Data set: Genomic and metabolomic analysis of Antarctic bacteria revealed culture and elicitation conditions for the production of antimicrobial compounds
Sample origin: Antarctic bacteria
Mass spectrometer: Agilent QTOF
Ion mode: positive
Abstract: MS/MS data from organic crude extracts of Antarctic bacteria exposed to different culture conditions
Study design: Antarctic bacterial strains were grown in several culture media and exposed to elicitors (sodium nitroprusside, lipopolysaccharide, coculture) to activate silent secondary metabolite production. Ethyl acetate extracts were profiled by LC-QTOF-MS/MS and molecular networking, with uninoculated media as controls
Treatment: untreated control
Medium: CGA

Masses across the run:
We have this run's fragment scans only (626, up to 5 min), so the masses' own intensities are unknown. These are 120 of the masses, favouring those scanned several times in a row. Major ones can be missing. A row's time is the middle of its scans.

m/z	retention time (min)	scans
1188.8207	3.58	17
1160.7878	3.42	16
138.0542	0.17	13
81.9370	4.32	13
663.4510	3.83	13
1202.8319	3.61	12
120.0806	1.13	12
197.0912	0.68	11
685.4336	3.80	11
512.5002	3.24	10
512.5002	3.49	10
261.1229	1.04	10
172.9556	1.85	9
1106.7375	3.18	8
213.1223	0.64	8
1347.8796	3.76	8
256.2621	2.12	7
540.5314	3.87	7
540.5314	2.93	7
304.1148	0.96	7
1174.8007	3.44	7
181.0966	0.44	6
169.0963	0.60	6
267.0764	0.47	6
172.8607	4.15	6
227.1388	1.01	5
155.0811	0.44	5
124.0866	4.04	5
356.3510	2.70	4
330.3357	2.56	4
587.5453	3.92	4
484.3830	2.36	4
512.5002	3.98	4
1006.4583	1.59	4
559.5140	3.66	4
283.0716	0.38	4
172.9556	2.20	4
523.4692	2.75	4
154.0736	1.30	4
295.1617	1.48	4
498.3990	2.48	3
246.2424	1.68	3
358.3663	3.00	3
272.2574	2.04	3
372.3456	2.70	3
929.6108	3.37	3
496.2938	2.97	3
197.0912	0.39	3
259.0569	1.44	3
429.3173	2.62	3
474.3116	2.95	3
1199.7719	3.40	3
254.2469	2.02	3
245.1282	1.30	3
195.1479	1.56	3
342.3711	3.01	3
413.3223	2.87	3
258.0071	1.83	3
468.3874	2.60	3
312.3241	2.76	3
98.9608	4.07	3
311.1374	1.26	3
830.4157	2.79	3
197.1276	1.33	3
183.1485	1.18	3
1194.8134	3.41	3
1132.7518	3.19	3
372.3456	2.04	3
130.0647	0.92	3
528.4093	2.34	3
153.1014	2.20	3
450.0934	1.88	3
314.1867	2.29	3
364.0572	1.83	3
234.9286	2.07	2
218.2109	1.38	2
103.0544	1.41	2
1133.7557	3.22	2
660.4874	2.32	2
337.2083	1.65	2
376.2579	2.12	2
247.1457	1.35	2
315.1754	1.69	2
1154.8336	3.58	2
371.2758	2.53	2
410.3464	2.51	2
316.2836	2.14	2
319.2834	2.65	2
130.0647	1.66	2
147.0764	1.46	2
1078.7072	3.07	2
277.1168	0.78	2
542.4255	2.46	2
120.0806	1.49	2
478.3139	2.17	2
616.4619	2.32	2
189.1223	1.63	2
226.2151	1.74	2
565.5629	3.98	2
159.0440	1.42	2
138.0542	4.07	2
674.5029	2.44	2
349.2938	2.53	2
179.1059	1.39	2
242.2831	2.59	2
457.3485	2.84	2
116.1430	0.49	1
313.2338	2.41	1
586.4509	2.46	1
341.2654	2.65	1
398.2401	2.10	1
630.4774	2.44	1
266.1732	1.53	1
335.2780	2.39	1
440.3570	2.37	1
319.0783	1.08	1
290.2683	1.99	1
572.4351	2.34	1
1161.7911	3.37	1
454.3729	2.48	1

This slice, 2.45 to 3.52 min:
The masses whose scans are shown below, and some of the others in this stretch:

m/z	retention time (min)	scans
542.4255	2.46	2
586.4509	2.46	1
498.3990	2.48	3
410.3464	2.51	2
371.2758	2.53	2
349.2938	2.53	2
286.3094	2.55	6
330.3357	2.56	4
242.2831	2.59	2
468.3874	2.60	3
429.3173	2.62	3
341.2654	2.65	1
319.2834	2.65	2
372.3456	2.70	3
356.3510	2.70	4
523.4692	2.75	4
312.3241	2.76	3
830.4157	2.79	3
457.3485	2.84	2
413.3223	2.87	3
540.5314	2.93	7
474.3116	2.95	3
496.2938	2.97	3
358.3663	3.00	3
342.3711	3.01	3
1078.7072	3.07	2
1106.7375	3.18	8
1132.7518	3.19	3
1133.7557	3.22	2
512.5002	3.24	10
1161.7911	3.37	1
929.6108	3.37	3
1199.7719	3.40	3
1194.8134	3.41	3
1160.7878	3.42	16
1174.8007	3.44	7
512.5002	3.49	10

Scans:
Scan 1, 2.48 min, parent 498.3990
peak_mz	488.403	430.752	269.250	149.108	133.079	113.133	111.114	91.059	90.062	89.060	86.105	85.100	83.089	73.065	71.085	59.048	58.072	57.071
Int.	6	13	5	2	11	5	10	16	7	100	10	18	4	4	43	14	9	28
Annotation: Tentatively CCCCCCCCCCCOCCOCCOCCOCCOCCOCCOCCO or a related isomer (C25H52O8, [M+NH4]+). Estimated probability 0.52. Class: Organooxygen compounds.
Peak formulas, by exact mass: 57.071 C4H9+; 59.048 C3H7O+; 71.085 C5H11+; 73.065 C4H9O+; 85.100 C6H13+; 89.060 C4H9O2+; 113.133 C8H17+

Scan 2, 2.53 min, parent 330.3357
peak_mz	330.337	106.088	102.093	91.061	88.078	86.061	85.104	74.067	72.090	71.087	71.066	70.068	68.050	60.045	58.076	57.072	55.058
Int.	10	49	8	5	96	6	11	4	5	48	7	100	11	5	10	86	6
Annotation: Composition C20H44NO2+; not identified further. A better scan would help confirm this. Much of the strong signal is not assigned to this ion.

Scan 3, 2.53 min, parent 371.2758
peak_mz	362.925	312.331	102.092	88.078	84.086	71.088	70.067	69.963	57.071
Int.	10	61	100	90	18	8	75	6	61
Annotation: Composition C19H40NaO5+; not identified further. Another ion of the same compound would help confirm this. Much of the strong signal is not assigned to this ion.

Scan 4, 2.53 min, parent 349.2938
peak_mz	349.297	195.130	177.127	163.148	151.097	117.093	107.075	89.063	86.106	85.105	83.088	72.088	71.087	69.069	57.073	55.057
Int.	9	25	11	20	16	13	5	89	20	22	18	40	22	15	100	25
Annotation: Composition C19H41O5+; not identified further. A better scan would help confirm this. Much of the strong signal is not assigned to this ion.

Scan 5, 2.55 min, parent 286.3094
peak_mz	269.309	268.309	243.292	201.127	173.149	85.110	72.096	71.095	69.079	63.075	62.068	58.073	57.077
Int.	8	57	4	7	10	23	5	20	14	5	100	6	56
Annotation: Tentative composition C18H40NO+. A better scan would help confirm this.

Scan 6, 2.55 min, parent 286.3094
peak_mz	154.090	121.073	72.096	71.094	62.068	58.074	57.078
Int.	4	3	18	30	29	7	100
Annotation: Tentative composition C18H40NO+. A better scan would help confirm this. Much of the strong signal is not assigned to this ion.

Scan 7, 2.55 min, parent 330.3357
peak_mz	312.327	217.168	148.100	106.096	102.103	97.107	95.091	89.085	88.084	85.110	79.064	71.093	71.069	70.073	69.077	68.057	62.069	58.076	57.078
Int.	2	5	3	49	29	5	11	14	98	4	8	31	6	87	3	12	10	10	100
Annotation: Composition C20H44NO2+; not identified further. A better scan would help confirm this. Much of the strong signal is not assigned to this ion.

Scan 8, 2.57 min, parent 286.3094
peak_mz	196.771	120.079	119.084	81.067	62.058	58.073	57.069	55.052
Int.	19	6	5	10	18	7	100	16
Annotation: Tentative composition C18H40NO+. Estimated probability 0.80.
Peak formulas, by exact mass: 57.069 C4H9+

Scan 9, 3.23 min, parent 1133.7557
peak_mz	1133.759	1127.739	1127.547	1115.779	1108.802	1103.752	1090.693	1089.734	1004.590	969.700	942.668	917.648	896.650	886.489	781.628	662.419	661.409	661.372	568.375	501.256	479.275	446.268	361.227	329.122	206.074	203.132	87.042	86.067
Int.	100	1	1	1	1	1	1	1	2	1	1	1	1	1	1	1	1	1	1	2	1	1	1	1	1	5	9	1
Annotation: Mass differences fit CH2O to 1103.752. Fragments with one fitting formula: 87.042 C4H7O2+.

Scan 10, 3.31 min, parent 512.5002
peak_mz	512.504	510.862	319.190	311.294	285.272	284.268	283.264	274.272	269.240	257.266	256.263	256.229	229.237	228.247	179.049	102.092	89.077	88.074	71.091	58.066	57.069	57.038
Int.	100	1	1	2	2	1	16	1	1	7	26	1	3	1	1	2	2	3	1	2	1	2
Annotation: Tentative composition C32H66NO3+. A better scan would help confirm this. Estimated probability 0.72.
Peak formulas, by exact mass: 58.066 C3H8N+; 102.092 C5H12NO+; 256.263 C16H34NO+; 274.272 C16H36NO2+; 283.264 C18H35O2+; 311.294 C20H39O2+; 512.504 C32H66NO3+ (precursor)

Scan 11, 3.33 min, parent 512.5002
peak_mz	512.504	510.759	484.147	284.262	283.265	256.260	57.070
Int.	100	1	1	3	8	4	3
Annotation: Tentative composition C32H66NO3+. A better scan would help confirm this. Estimated probability 0.72.
Peak formulas, by exact mass: 57.070 C4H9+; 256.260 C16H34NO+; 283.265 C18H35O2+; 512.504 C32H66NO3+ (precursor)

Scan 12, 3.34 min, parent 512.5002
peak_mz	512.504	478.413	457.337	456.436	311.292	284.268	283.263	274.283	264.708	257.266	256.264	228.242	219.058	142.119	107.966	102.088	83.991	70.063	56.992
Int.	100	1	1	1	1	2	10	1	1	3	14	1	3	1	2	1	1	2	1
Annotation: Tentative composition C32H66NO3+. A better scan would help confirm this. Estimated probability 0.72.
Peak formulas, by exact mass: 256.264 C16H34NO+; 283.263 C18H35O2+; 311.292 C20H39O2+; 456.436 C28H58NO3+ (loss of C4H8); 512.504 C32H66NO3+ (precursor)

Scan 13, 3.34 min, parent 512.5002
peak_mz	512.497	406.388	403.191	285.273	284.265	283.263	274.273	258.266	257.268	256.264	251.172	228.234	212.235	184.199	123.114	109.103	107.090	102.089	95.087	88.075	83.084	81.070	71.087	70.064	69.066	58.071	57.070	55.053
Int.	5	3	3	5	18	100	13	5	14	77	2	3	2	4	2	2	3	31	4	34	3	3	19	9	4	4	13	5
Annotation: Tentative composition C32H66NO3+. A better scan would help confirm this. Estimated probability 0.72.
Peak formulas, by exact mass: 55.053 C4H7+; 57.070 C4H9+; 70.064 C4H8N+; 71.087 C5H11+; 88.075 C4H10NO+; 102.089 C5H12NO+; 256.264 C16H34NO+; 274.273 C16H36NO2+; 283.263 C18H35O2+; 512.497 C32H66NO3+ (precursor)

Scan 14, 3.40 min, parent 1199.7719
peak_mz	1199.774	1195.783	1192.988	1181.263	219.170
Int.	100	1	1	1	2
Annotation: Tentative composition C73H108NaO12+. A better scan would help confirm this.

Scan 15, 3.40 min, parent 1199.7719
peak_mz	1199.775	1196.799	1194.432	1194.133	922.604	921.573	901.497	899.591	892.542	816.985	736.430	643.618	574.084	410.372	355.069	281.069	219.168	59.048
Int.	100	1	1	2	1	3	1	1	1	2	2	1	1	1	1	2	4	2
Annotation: Tentative composition C73H108NaO12+. A better scan would help confirm this.

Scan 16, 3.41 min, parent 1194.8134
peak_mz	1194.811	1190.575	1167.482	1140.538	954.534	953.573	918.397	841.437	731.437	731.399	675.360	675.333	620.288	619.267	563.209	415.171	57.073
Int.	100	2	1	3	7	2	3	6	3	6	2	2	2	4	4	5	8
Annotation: Tentative composition C73H112NO12+. Another ion of the same compound would help confirm this. Estimated probability 0.84.
Peak formulas, by exact mass: 675.333 C36H51O12+; 731.399 C40H59O12+; 731.437 C41H63O11+; 953.573 C58H81O11+; 954.534 C56H76NO12+; 1194.811 C73H112NO12+ (precursor)

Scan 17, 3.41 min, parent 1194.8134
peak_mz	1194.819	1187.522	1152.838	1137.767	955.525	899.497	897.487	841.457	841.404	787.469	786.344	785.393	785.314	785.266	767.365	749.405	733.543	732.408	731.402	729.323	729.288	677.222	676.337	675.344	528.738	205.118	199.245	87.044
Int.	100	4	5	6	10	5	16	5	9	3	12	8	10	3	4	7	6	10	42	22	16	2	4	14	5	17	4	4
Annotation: Tentative composition C73H112NO12+. Another ion of the same compound would help confirm this. Estimated probability 0.72.
Peak formulas, by exact mass: 87.044 C4H7O2+; 675.344 C40H51O9+; 729.288 C41H45O12+; 729.323 C42H49O11+; 731.402 C40H59O12+; 749.405 C47H57O8+; 785.393 C46H57O11+; 786.344 C44H52NO12+; 787.469 C48H67O9+; 841.457 C50H65O11+; 899.497 C53H71O12+; 1137.767 C70H105O12+ (loss of C3H7N); 1194.819 C73H112NO12+ (precursor)

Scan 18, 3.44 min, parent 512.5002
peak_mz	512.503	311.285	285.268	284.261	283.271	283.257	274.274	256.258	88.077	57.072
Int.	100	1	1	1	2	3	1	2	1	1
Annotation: Tentative composition C32H66NO3+. A better scan would help confirm this.

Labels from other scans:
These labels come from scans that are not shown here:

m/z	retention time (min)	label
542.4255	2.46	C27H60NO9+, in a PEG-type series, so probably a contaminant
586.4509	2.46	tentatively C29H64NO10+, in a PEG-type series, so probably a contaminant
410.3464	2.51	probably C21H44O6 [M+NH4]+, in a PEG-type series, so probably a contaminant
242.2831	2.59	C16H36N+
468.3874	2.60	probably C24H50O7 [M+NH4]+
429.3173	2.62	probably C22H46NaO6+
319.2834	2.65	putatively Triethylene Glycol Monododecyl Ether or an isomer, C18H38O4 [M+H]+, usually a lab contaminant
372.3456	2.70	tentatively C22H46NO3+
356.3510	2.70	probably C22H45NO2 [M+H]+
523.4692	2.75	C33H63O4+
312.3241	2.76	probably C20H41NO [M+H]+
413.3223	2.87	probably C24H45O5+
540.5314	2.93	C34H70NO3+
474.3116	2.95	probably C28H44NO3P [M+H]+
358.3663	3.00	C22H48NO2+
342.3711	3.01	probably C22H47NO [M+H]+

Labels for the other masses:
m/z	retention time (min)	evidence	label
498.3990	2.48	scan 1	tentatively CCCCCCCCCCCOCCOCCOCCOCCOCCOCCOCCO or an isomer, C25H52O8 [M+NH4]+, usually a lab contaminant
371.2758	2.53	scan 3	probably C19H40NaO5+ (the spectrum may be mixed)
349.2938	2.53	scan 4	probably C19H41O5+ (the spectrum may be mixed)
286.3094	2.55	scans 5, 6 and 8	tentatively C18H40NO+
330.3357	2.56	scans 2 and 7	probably C20H44NO2+ (the spectrum may be mixed)
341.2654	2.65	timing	probably [M+Na]+ of the molecule that gives 319.2834 (putatively Triethylene Glycol Monododecyl Ether or an isomer), usually a lab contaminant
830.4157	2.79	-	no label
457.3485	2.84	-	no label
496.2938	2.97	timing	probably [M+Na]+ of the molecule that gives 474.3116 (C28H44NO3P)
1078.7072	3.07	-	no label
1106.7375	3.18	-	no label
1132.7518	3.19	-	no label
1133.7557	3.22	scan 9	no label
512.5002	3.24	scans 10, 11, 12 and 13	tentatively C32H66NO3+
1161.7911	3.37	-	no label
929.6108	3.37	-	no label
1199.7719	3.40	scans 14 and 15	tentatively C73H108NaO12+
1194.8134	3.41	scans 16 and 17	tentatively C73H112NO12+
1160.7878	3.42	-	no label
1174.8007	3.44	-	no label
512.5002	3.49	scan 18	tentatively C32H66NO3+

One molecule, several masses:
- At 2.65 min, 2 masses probably come from one molecule, putatively Triethylene Glycol Monododecyl Ether or an isomer (C18H38O4), usually a lab contaminant: 319.2834 [M+H]+ and 341.2654 [M+Na]+.
- At 2.95 min, 2 masses probably come from one molecule, C28H44NO3P: 474.3116 [M+H]+ and 496.2938 [M+Na]+.